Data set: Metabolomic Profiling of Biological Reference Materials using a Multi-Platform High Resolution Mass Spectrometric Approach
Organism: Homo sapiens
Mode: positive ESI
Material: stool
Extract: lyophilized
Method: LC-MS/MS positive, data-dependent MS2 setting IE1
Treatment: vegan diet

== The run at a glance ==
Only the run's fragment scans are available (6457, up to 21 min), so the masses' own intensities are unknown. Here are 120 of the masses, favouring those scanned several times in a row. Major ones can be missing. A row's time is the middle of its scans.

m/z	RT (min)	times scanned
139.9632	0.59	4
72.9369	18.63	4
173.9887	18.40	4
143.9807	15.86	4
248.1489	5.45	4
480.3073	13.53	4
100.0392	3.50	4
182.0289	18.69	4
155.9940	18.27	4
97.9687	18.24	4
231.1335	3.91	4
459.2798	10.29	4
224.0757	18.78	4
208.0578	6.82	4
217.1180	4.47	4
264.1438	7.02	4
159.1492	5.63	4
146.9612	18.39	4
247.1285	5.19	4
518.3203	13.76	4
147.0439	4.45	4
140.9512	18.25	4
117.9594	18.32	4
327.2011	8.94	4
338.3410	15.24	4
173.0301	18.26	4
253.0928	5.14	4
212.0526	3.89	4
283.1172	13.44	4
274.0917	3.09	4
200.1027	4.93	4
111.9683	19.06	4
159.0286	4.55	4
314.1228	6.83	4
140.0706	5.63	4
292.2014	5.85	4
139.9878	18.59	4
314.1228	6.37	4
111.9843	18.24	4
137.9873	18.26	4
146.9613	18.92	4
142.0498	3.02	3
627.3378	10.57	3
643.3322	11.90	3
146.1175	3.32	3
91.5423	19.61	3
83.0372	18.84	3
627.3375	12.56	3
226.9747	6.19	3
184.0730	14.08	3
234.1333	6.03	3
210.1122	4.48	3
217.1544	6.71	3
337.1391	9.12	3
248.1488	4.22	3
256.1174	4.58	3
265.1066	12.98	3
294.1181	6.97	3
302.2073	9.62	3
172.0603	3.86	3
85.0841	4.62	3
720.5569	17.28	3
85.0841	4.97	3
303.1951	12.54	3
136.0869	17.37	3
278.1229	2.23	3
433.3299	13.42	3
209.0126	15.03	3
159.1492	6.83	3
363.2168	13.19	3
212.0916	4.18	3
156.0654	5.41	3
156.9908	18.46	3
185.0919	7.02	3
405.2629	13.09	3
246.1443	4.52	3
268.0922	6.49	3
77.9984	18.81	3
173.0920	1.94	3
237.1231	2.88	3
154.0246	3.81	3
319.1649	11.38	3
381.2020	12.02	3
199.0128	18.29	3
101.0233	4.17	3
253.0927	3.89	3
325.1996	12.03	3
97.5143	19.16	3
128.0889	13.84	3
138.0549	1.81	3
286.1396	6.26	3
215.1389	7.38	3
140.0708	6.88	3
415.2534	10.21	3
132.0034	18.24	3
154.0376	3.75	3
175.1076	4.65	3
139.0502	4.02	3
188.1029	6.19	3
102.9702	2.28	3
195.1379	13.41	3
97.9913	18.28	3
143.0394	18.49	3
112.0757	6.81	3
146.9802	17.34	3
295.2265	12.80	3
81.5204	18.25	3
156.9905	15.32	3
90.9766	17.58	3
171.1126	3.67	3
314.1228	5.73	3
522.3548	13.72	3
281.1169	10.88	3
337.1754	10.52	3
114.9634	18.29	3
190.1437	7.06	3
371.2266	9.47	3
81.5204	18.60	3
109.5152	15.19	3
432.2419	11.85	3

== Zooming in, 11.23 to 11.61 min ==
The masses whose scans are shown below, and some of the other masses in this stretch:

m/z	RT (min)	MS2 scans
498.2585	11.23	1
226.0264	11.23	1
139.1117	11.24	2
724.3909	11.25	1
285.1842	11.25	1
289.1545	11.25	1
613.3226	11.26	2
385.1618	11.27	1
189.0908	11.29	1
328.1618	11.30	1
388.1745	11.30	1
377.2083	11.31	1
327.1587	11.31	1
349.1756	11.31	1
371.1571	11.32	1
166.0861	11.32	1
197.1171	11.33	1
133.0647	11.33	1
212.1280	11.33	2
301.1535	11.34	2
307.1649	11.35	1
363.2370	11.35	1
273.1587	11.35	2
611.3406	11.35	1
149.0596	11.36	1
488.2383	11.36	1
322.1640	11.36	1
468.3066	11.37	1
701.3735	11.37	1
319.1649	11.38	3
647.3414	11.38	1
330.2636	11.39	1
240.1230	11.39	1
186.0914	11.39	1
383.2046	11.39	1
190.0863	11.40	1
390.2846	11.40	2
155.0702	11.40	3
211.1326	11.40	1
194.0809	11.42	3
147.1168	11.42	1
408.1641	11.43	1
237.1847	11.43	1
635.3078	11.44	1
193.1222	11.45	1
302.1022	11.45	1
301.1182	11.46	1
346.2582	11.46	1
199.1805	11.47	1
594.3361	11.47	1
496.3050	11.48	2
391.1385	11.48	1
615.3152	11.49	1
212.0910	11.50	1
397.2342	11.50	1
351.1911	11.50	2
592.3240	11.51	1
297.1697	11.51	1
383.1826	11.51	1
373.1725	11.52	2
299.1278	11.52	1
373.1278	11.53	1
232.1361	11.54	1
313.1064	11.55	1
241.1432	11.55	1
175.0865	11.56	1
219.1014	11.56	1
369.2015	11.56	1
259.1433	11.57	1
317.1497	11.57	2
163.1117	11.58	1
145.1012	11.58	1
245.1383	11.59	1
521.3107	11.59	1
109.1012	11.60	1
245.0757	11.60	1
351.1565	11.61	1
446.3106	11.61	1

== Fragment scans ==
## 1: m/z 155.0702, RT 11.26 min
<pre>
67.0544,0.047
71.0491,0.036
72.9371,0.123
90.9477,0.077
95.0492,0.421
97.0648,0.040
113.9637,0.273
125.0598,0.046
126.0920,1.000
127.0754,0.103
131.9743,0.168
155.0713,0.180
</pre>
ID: The ion is C8H11O3+. This scan alone may not settle the call. Some main peaks are unassigned, so the spectrum may be mixed.

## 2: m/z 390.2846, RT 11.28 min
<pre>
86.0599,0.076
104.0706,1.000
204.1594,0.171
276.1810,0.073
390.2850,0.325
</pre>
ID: Best ion formula, uncertain: C20H40NO6+. This ion alone may not settle the call. Estimated probability 0.68.
Peaks:
  m/z 390.2850 C20H40NO6+ (precursor)
  m/z 276.1810 C13H26NO5+
  m/z 204.1594 C10H22NO3+

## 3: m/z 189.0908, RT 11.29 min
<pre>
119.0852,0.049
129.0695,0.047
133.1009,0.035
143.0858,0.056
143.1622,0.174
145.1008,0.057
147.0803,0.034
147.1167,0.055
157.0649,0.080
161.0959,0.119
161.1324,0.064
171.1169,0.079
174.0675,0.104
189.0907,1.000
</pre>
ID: The ion is C12H13O2+. Estimated probability 1.00.
Peaks:
  m/z 189.0907 C12H13O2+ (precursor)
  m/z 174.0675 C11H10O2+•
  m/z 161.0959 C11H13O+ (CO lost)
  m/z 157.0649 C11H9O+ (CH4O lost)
  m/z 147.0803 C10H11O+ (C2H2O lost)
  m/z 145.1008 C11H13+ (CO2 lost)
  m/z 143.0858 C11H11+ (CH2O2 lost)
  m/z 133.1009 C10H13+ (C2O2 lost)
  m/z 129.0695 C10H9+ (C2H4O2 lost)
  m/z 119.0852 C9H11+ (C3H2O2 lost)

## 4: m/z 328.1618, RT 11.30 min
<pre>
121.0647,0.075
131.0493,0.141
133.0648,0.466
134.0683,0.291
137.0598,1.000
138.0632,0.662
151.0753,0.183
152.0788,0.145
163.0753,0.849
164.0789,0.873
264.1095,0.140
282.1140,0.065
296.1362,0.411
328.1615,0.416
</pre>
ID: The ion is C20H23O4+. The selected precursor is its M+1 isotope peak. Estimated probability 0.94.

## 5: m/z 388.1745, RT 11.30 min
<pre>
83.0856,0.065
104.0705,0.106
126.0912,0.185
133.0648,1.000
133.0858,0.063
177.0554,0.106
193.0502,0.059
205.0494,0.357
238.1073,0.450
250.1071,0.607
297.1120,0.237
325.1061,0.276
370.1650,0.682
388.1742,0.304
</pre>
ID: Best ion formula, uncertain: C21H26NO6+. Estimated probability 0.79.
Peaks:
  m/z 388.1742 C21H26NO6+ (precursor)
  m/z 370.1650 C21H24NO5+ (H2O lost)
  m/z 325.1061 C19H17O5+
  m/z 297.1120 C18H17O4+ (C3H9NO2 lost)
  m/z 250.1071 C13H16NO4+
  m/z 238.1073 C12H16NO4+
  m/z 205.0494 C11H9O4+
  m/z 193.0502 C10H9O4+
  m/z 177.0554 C10H9O3+
  m/z 133.0648 C9H9O+
  m/z 126.0912 C7H12NO+
  m/z 104.0705 C4H10NO2+
  m/z 83.0856 C6H11+

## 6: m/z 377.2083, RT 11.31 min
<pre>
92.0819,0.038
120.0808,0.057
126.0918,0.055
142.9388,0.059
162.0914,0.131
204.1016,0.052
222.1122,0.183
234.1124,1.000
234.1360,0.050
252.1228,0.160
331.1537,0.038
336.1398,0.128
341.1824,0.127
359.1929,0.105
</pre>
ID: Fragments with one fitting formula: 126.0918 C7H12NO+, 120.0808 C8H10N+. Formula: undetermined. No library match.

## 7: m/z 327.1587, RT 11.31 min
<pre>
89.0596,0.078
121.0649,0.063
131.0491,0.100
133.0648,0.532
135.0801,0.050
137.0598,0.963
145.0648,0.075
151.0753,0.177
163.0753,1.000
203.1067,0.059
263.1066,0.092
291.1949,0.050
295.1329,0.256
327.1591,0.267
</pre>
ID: The ion is C20H23O4+. Estimated probability 1.00.
Peaks:
  m/z 327.1591 C20H23O4+ (precursor)
  m/z 295.1329 C19H19O3+ (CH4O lost)
  m/z 263.1066 C18H15O2+
  m/z 203.1067 C13H15O2+
  m/z 163.0753 C10H11O2+
  m/z 151.0753 C9H11O2+
  m/z 145.0648 C10H9O+
  m/z 137.0598 C8H9O2+
  m/z 135.0801 C9H11O+
  m/z 133.0648 C9H9O+
  m/z 131.0491 C9H7O+
  m/z 121.0649 C8H9O+

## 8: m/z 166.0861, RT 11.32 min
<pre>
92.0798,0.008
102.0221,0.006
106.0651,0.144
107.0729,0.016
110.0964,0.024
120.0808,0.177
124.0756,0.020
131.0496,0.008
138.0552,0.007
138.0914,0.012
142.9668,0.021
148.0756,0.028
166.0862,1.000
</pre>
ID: The ion is C9H12NO2+. Estimated probability 1.00.
Peaks:
  m/z 166.0862 C9H12NO2+ (precursor)
  m/z 148.0756 C9H10NO+ (H2O lost)
  m/z 138.0914 C8H12NO+ (CO lost)
  m/z 138.0552 C7H8NO2+ (C2H4 lost)
  m/z 131.0496 C9H7O+ (H2O + NH3 lost)
  m/z 124.0756 C7H10NO+ (C2H2O lost)
  m/z 120.0808 C8H10N+ (CH2O2 lost)
  m/z 110.0964 C7H12N+ (C2O2 lost)
  m/z 106.0651 C7H8N+ (C2H4O2 lost)

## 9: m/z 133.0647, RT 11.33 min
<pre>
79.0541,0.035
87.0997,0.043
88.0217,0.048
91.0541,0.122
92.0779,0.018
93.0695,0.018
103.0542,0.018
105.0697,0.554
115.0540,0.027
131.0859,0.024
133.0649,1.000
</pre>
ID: The ion is C9H9O+. Estimated probability 1.00.
Peaks:
  m/z 133.0649 C9H9O+ (precursor)
  m/z 115.0540 C9H7+ (H2O lost)
  m/z 105.0697 C8H9+ (CO lost)
  m/z 91.0541 C7H7+ (C2H2O lost)
  m/z 79.0541 C6H7+ (C3H2O lost)

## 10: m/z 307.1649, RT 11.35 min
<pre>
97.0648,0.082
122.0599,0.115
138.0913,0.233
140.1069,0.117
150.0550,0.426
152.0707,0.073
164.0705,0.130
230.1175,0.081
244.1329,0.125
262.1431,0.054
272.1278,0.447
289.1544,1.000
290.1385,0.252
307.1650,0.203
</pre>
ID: The ion is C16H23N2O4+. Estimated probability 0.98.
Peaks:
  m/z 307.1650 C16H23N2O4+ (precursor)
  m/z 290.1385 C16H20NO4+ (NH3 lost)
  m/z 289.1544 C16H21N2O3+ (H2O lost)
  m/z 272.1278 C16H18NO3+ (H2O + NH3 lost)
  m/z 262.1431 C15H20NO3+ (CH3NO lost)
  m/z 244.1329 C15H18NO2+ (CH5NO2 lost)
  m/z 230.1175 C14H16NO2+ (C2H7NO2 lost)
  m/z 164.0705 C9H10NO2+
  m/z 152.0707 C8H10NO2+
  m/z 150.0550 C8H8NO2+
  m/z 140.1069 C8H14NO+
  m/z 138.0913 C8H12NO+
  m/z 122.0599 C7H8NO+
  m/z 97.0648 C6H9O+

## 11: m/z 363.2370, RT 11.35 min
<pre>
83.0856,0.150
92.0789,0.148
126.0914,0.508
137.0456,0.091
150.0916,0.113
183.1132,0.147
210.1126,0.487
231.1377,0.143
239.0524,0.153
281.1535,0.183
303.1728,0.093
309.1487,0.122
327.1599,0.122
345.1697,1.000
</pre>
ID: Best ion formula, uncertain: C18H35O7+. The call may need more than this one scan. Some main peaks are unassigned, so the spectrum may be mixed.

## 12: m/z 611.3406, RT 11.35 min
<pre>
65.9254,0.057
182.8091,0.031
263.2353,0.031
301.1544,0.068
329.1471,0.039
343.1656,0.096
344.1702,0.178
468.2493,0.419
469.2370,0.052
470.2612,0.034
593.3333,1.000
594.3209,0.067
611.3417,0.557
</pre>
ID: Ion C33H47N4O7+, likely [M+H]+ of C33H46N4O7; structure open. Estimated probability 0.92. Likely class: Tetrapyrroles and derivatives.
Peaks:
  m/z 611.3417 C33H47N4O7+ (precursor)
  m/z 593.3333 C33H45N4O6+ (H2O lost)
  m/z 469.2370 C31H33O4+
  m/z 468.2493 C26H34N3O5+
  m/z 344.1702 C16H26NO7+
  m/z 343.1656 C19H23N2O4+
  m/z 301.1544 C17H21N2O3+
Candidates for C33H46N4O7 [M+H]+, with the chance of each:
  CCC1C(C=C2NC(Cc3[nH]c(CC4NC(=O)C(C(C)O)=C4C)c(C)c3CCC(=O)O)=C(CCC(=O)O)C2C)NC(=O)C1C, p=0.05
  CC=C1C(O)NC(Cc2[nH]c(C=c3[nH]c(=C(O)C4NC(=O)C(C)C4CC)c(C)c3CCC(=O)O)c(CCC(=O)O)c2C)C1C, p=0.05
  not listed, p=0.90

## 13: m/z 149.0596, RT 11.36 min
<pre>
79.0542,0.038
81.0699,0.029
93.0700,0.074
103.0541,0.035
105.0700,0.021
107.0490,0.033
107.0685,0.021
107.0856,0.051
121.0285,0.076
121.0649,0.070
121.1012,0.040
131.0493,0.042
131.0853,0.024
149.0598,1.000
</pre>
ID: The ion is C9H9O2+. Estimated probability 1.00.
Peaks:
  m/z 149.0598 C9H9O2+ (precursor)
  m/z 131.0493 C9H7O+ (H2O lost)
  m/z 121.0649 C8H9O+ (CO lost)
  m/z 121.0285 C7H5O2+ (C2H4 lost)
  m/z 107.0490 C7H7O+ (C2H2O lost)
  m/z 105.0700 C8H9+ (CO2 lost)
  m/z 103.0541 C8H7+ (CH2O2 lost)
  m/z 93.0700 C7H9+ (C2O2 lost)
  m/z 79.0542 C6H7+ (C3H2O2 lost)

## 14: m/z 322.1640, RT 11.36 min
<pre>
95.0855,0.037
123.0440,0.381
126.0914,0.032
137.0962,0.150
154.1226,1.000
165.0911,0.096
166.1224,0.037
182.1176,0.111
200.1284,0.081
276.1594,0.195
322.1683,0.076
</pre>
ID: Best formula C17H23NO5 as [M+H]+; not identified further.
Peaks:
  m/z 322.1683 C17H24NO5+ (precursor)
  m/z 276.1594 C16H22NO3+ (CH2O2 lost)
  m/z 200.1284 C10H18NO3+
  m/z 182.1176 C10H16NO2+
  m/z 165.0911 C10H13O2+
  m/z 154.1226 C9H16NO+
  m/z 137.0962 C9H13O+
  m/z 123.0440 C7H7O2+

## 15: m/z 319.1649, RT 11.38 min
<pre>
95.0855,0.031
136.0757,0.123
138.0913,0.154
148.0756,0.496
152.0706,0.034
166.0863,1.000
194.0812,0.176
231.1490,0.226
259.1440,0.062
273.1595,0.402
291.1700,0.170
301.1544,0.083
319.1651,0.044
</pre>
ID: The ion is C17H23N2O4+. Estimated probability 0.99.
Peaks:
  m/z 319.1651 C17H23N2O4+ (precursor)
  m/z 301.1544 C17H21N2O3+ (H2O lost)
  m/z 291.1700 C16H23N2O3+ (CO lost)
  m/z 273.1595 C16H21N2O2+ (CH2O2 lost)
  m/z 259.1440 C15H19N2O2+ (C2H4O2 lost)
  m/z 231.1490 C14H19N2O+ (C3H4O3 lost)
  m/z 194.0812 C10H12NO3+
  m/z 166.0863 C9H12NO2+
  m/z 148.0756 C9H10NO+
  m/z 138.0913 C8H12NO+
  m/z 136.0757 C8H10NO+

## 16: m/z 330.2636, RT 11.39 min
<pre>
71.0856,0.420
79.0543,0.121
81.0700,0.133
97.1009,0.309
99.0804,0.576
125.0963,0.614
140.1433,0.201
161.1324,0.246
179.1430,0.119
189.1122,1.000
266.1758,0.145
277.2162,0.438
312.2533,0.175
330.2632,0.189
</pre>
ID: The ion is C18H36NO4+. Estimated probability 1.00.
Peaks:
  m/z 330.2632 C18H36NO4+ (precursor)
  m/z 312.2533 C18H34NO3+ (H2O lost)
  m/z 277.2162 C18H29O2+ (2 H2O + NH3 lost)
  m/z 189.1122 C9H17O4+
  m/z 179.1430 C12H19O+
  m/z 161.1324 C12H17+
  m/z 125.0963 C8H13O+
  m/z 99.0804 C6H11O+
  m/z 97.1009 C7H13+
  m/z 81.0700 C6H9+
  m/z 79.0543 C6H7+
  m/z 71.0856 C5H11+

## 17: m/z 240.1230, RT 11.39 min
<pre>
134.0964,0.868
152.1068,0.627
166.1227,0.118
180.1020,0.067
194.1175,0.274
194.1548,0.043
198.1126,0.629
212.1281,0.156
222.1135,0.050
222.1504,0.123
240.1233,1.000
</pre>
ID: Ion C12H18NO4+, likely [M+H]+ of C12H17NO4; structure open. Estimated probability 0.86.
Peaks:
  m/z 240.1233 C12H18NO4+ (precursor)
  m/z 212.1281 C11H18NO3+ (CO lost)
  m/z 198.1126 C10H16NO3+ (C2H2O lost)
  m/z 194.1175 C11H16NO2+ (CH2O2 lost)
  m/z 180.1020 C10H14NO2+ (C2H4O2 lost)
  m/z 166.1227 C10H16NO+ (C2H2O3 lost)
  m/z 152.1068 C9H14NO+ (C3H4O3 lost)
  m/z 134.0964 C9H12N+

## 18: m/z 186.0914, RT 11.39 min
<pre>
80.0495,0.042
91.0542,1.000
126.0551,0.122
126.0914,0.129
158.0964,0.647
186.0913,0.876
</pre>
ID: The ion is C12H12NO+. Estimated probability 1.00.
Peaks:
  m/z 186.0913 C12H12NO+ (precursor)
  m/z 158.0964 C11H12N+ (CO lost)
  m/z 91.0542 C7H7+ (C5H5NO lost)
  m/z 80.0495 C5H6N+

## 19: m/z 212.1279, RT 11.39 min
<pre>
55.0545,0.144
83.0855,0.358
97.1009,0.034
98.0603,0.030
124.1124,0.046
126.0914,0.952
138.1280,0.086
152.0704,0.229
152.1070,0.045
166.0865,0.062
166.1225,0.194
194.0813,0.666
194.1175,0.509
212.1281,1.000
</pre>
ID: The ion is C11H18NO3+. Estimated probability 0.99.
Peaks:
  m/z 212.1281 C11H18NO3+ (precursor)
  m/z 194.1175 C11H16NO2+ (H2O lost)
  m/z 166.1225 C10H16NO+ (CH2O2 lost)
  m/z 166.0865 C9H12NO2+ (C2H6O lost)
  m/z 152.1070 C9H14NO+ (C2H4O2 lost)
  m/z 152.0704 C8H10NO2+ (C3H8O lost)
  m/z 138.1280 C9H16N+ (C2H2O3 lost)
  m/z 126.0914 C7H12NO+ (C4H6O2 lost)
  m/z 124.1124 C8H14N+ (C3H4O3 lost)
  m/z 83.0855 C6H11+
  m/z 55.0545 C4H7+

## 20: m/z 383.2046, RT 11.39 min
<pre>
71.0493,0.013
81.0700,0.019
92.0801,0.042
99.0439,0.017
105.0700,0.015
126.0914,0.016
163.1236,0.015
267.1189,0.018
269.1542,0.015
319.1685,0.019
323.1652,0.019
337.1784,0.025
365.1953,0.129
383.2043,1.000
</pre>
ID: Losses from the precursor: H2O to 365.1953. Fragments with one fitting formula: 126.0914 C7H12NO+, 105.0700 C8H9+, 99.0439 C5H7O2+, 81.0700 C6H9+, 71.0493 C4H7O+. Formula: undetermined. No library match.

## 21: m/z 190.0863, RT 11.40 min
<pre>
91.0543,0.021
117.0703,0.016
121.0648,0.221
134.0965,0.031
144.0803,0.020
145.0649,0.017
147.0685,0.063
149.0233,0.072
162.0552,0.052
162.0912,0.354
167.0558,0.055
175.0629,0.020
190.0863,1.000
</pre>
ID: The ion is C11H12NO2+. Estimated probability 1.00.
Peaks:
  m/z 190.0863 C11H12NO2+ (precursor)
  m/z 162.0912 C10H12NO+ (CO lost)
  m/z 162.0552 C9H8NO2+ (C2H4 lost)
  m/z 147.0685 C9H9NO+•
  m/z 145.0649 C10H9O+ (CH3NO lost)
  m/z 144.0803 C10H10N+ (CH2O2 lost)
  m/z 134.0965 C9H12N+ (C2O2 lost)
  m/z 121.0648 C8H9O+ (C3H3NO lost)
  m/z 117.0703 C9H9+ (C2H3NO2 lost)
  m/z 91.0543 C7H7+ (C4H5NO2 lost)

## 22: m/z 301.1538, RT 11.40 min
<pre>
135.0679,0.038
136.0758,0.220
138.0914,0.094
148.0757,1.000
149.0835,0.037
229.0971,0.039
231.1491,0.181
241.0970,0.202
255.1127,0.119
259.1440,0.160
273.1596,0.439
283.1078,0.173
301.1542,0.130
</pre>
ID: The ion is C17H21N2O3+. Estimated probability 1.00.
Peaks:
  m/z 301.1542 C17H21N2O3+ (precursor)
  m/z 273.1596 C16H21N2O2+ (CO lost)
  m/z 259.1440 C15H19N2O2+ (C2H2O lost)
  m/z 255.1127 C15H15N2O2+ (C2H6O lost)
  m/z 241.0970 C14H13N2O2+ (C3H8O lost)
  m/z 231.1491 C14H19N2O+ (C3H2O2 lost)
  m/z 148.0757 C9H10NO+
  m/z 138.0914 C8H12NO+
  m/z 136.0758 C8H10NO+

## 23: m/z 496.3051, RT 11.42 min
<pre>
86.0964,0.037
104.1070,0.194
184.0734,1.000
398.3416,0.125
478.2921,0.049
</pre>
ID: Lipid PC 15:0 (C23H46NO8P, [M+H]+); chains and positions are not fixed. Estimated probability 0.92.
Peaks:
  m/z 478.2921 C23H45NO7P+ (H2O lost)
  m/z 184.0734 C5H15NO4P+
  m/z 104.1070 C5H14NO+

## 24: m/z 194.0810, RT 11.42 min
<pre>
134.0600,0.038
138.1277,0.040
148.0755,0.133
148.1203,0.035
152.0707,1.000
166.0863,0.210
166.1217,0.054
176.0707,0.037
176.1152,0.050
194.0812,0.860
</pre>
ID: The ion is C10H12NO3+. Estimated probability 1.00.
Peaks:
  m/z 194.0812 C10H12NO3+ (precursor)
  m/z 166.0863 C9H12NO2+ (CO lost)
  m/z 152.0707 C8H10NO2+ (C2H2O lost)
  m/z 148.0755 C9H10NO+ (CH2O2 lost)

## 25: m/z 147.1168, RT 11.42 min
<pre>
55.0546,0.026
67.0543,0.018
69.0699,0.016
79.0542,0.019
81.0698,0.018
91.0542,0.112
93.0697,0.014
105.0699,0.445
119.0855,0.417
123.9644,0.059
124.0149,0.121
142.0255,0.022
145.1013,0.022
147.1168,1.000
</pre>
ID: The ion is C11H15+. Estimated probability 1.00.
Peaks:
  m/z 147.1168 C11H15+ (precursor)
  m/z 119.0855 C9H11+ (C2H4 lost)
  m/z 105.0699 C8H9+ (C3H6 lost)
  m/z 91.0542 C7H7+ (C4H8 lost)
  m/z 79.0542 C6H7+ (C5H8 lost)
  m/z 67.0543 C5H7+ (C6H8 lost)
  m/z 55.0546 C4H7+ (C7H8 lost)

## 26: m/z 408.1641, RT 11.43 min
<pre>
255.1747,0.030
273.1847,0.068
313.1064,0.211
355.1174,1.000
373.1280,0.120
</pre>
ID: Ion C20H26NO8+, likely [M+NH4]+ of C20H22O8; structure open. Estimated probability 0.94.
Peaks:
  m/z 373.1280 C20H21O7+ (H2O + NH3 lost)
  m/z 355.1174 C20H19O6+ (2 H2O + NH3 lost)
  m/z 313.1064 C18H17O5+
  m/z 273.1847 C18H25O2+
Candidates for C20H22O8 [M+NH4]+, with the chance of each:
  COc1cc(CCC(=O)O)cc(-c2cc(CCC(=O)O)cc(OC)c2O)c1O, p=0.19
  not listed, p=0.81

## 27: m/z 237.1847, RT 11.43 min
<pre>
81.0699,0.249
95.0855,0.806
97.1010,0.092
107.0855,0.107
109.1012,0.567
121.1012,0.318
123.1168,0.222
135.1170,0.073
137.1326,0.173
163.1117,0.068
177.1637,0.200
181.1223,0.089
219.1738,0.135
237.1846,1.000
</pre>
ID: The ion is C15H25O2+. Estimated probability 1.00.
Peaks:
  m/z 237.1846 C15H25O2+ (precursor)
  m/z 219.1738 C15H23O+ (H2O lost)
  m/z 181.1223 C11H17O2+ (C4H8 lost)
  m/z 177.1637 C13H21+ (C2H4O2 lost)
  m/z 163.1117 C11H15O+ (C4H10O lost)
  m/z 137.1326 C10H17+
  m/z 135.1170 C10H15+
  m/z 123.1168 C9H15+
  m/z 121.1012 C9H13+
  m/z 109.1012 C8H13+
  m/z 107.0855 C8H11+
  m/z 97.1010 C7H13+
  m/z 95.0855 C7H11+
  m/z 81.0699 C6H9+

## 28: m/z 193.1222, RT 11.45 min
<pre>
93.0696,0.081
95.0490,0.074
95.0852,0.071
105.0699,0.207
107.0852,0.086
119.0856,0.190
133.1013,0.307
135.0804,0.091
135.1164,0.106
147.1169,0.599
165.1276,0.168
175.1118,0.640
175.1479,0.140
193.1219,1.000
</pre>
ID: The ion is C12H17O2+. Estimated probability 0.99.
Peaks:
  m/z 193.1219 C12H17O2+ (precursor)
  m/z 175.1118 C12H15O+ (H2O lost)
  m/z 165.1276 C11H17O+ (CO lost)
  m/z 147.1169 C11H15+ (CH2O2 lost)
  m/z 135.1164 C10H15+ (C2H2O2 lost)
  m/z 135.0804 C9H11O+ (C3H6O lost)
  m/z 133.1013 C10H13+ (C2H4O2 lost)
  m/z 119.0856 C9H11+ (C3H6O2 lost)
  m/z 107.0852 C8H11+ (C4H6O2 lost)
  m/z 105.0699 C8H9+ (C4H8O2 lost)
  m/z 95.0852 C7H11+ (C5H6O2 lost)
  m/z 95.0490 C6H7O+ (C6H10O lost)
  m/z 93.0696 C7H9+

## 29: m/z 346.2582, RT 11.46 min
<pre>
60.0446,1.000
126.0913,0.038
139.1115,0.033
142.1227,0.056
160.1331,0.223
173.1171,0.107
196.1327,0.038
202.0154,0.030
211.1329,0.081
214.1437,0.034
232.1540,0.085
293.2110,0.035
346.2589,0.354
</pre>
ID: Level 4: C18H35NO5 | [M+H]+.
Peaks:
  m/z 346.2589 C18H36NO5+ (precursor)
  m/z 232.1540 C11H22NO4+
  m/z 173.1171 C9H17O3+
  m/z 160.1331 C8H18NO2+
  m/z 142.1227 C8H16NO+
  m/z 60.0446 C2H6NO+

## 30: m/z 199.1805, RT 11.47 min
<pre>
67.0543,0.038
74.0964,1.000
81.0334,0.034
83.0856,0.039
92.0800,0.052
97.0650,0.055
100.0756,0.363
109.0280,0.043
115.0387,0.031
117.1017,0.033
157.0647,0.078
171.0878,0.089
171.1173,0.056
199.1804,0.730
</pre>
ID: Ion C11H23N2O+, likely [M+H]+ of C11H22N2O; structure open. Estimated probability 0.95. Likely class: Organic carbonic acids and derivatives.
Peaks:
  m/z 199.1804 C11H23N2O+ (precursor)
  m/z 100.0756 C5H10NO+ (C6H13N lost)
  m/z 97.0650 C6H9O+
  m/z 74.0964 C4H12N+
Candidates for C11H22N2O [M+H]+, with the chance of each:
  3-cyclohexyl-1,1-diethylurea, CCN(CC)C(=O)NC1CCCCC1, p=0.19
  3-(cyclopentylmethyl)-1,1-diethylurea, CCN(CC)C(=O)NCC1CCCC1, p=0.04
  not listed, p=0.77

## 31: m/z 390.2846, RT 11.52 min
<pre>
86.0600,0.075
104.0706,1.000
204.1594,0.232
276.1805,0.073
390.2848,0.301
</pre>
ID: Best ion formula, uncertain: C20H40NO6+. This ion alone may not settle the call. Estimated probability 0.60.
Peaks:
  m/z 390.2848 C20H40NO6+ (precursor)
  m/z 276.1805 C13H26NO5+
  m/z 204.1594 C10H22NO3+

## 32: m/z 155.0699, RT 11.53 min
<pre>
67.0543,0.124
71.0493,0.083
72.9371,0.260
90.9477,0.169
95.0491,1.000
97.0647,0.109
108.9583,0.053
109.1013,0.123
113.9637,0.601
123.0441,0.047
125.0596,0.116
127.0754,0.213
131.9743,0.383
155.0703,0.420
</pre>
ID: The ion is C8H11O3+. Estimated probability 0.97.
Peaks:
  m/z 155.0703 C8H11O3+ (precursor)
  m/z 127.0754 C7H11O2+ (CO lost)
  m/z 125.0596 C7H9O2+ (CH2O lost)
  m/z 123.0441 C7H7O2+ (CH4O lost)
  m/z 97.0647 C6H9O+ (C2H2O2 lost)
  m/z 95.0491 C6H7O+ (C2H4O2 lost)
  m/z 71.0493 C4H7O+ (C4H4O2 lost)
  m/z 67.0543 C5H7+ (C3H4O3 lost)
Candidates for C8H10O3 [M+H]+, with the chance of each:
  Syringol, COc1cccc(OC)c1O, p=0.13
  not listed, p=0.87

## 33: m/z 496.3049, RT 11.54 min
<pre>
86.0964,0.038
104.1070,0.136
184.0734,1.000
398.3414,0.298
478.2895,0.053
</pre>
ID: Likely the lipid PC 15:0 (C23H46NO8P, [M+H]+). This scan alone may not settle the call. Estimated probability 0.73.
Peaks:
  m/z 184.0734 C5H15NO4P+
  m/z 104.1070 C5H14NO+

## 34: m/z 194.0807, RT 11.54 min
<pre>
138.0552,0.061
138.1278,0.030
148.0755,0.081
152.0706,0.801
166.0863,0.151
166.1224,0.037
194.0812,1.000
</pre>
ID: The ion is C10H12NO3+. Estimated probability 1.00.
Peaks:
  m/z 194.0812 C10H12NO3+ (precursor)
  m/z 166.0863 C9H12NO2+ (CO lost)
  m/z 152.0706 C8H10NO2+ (C2H2O lost)
  m/z 148.0755 C9H10NO+ (CH2O2 lost)
  m/z 138.0552 C7H8NO2+ (C3H4O lost)

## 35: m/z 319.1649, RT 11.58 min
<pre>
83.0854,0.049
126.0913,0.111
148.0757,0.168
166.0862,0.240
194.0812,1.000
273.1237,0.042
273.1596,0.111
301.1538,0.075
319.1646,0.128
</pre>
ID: The ion is C17H23N2O4+. Estimated probability 0.99.
Peaks:
  m/z 319.1646 C17H23N2O4+ (precursor)
  m/z 301.1538 C17H21N2O3+ (H2O lost)
  m/z 273.1596 C16H21N2O2+ (CH2O2 lost)
  m/z 273.1237 C15H17N2O3+ (C2H6O lost)
  m/z 194.0812 C10H12NO3+
  m/z 166.0862 C9H12NO2+
  m/z 148.0757 C9H10NO+
  m/z 126.0913 C7H12NO+
  m/z 83.0854 C6H11+

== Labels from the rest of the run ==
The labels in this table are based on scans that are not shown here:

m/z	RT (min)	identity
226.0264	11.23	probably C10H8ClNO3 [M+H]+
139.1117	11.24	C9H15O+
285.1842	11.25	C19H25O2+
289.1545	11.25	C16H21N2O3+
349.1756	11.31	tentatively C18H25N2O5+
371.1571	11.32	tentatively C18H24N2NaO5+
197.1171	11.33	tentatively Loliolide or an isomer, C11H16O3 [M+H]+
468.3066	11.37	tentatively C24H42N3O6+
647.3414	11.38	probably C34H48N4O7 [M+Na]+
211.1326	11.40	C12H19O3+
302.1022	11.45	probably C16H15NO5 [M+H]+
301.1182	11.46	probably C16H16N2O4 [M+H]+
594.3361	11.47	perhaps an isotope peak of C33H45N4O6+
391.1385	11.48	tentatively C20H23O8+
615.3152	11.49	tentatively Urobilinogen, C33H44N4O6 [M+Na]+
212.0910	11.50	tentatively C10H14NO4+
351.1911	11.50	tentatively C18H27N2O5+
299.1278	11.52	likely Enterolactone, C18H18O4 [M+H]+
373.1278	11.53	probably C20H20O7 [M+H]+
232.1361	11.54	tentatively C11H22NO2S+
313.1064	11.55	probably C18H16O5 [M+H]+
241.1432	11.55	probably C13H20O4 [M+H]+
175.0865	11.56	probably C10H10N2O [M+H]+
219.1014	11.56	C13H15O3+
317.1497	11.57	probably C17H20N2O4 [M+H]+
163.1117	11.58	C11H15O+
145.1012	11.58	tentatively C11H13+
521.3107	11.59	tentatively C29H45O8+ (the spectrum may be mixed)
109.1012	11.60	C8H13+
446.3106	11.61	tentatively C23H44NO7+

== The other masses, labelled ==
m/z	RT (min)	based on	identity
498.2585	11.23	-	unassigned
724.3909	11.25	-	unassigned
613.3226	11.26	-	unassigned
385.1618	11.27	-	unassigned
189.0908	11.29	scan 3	C12H13O2+
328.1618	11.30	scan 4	perhaps an isotope peak of C20H23O4+
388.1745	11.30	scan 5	tentatively C21H26NO6+
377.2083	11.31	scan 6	unassigned
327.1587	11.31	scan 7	C20H23O4+
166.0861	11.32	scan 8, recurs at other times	C9H12NO2+ (perhaps background, or a peak's tail)
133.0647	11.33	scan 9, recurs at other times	C9H9O+ (perhaps background, or a peak's tail)
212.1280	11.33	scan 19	C11H18NO3+
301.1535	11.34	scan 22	C17H21N2O3+
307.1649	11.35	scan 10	C16H23N2O4+
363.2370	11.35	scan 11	tentatively C18H35O7+ (the spectrum may be mixed)
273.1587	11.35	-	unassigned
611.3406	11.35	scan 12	probably C33H46N4O7 [M+H]+
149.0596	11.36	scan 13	C9H9O2+
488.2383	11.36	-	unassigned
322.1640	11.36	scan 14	probably C17H23NO5 [M+H]+
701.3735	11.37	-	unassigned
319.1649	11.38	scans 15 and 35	C17H23N2O4+
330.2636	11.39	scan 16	C18H36NO4+
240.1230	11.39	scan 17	probably C12H17NO4 [M+H]+
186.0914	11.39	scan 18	C12H12NO+
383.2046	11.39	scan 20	unassigned
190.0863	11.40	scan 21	C11H12NO2+
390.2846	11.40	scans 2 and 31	tentatively C20H40NO6+
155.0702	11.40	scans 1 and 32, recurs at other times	probably C8H11O3+ (the spectrum may be mixed) (perhaps background, or a peak's tail)
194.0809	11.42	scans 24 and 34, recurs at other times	C10H12NO3+ (perhaps background, or a peak's tail)
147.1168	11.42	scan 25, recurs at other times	C11H15+ (perhaps background, or a peak's tail)
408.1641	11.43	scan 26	probably C20H22O8 [M+NH4]+
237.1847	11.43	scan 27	C15H25O2+
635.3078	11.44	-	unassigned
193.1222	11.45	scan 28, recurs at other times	C12H17O2+ (perhaps background, or a peak's tail)
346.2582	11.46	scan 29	probably C18H35NO5 [M+H]+
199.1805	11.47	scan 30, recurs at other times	probably C11H22N2O [M+H]+ (perhaps background, or a peak's tail)
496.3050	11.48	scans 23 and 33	PC 15:0, C23H46NO8P [M+H]+
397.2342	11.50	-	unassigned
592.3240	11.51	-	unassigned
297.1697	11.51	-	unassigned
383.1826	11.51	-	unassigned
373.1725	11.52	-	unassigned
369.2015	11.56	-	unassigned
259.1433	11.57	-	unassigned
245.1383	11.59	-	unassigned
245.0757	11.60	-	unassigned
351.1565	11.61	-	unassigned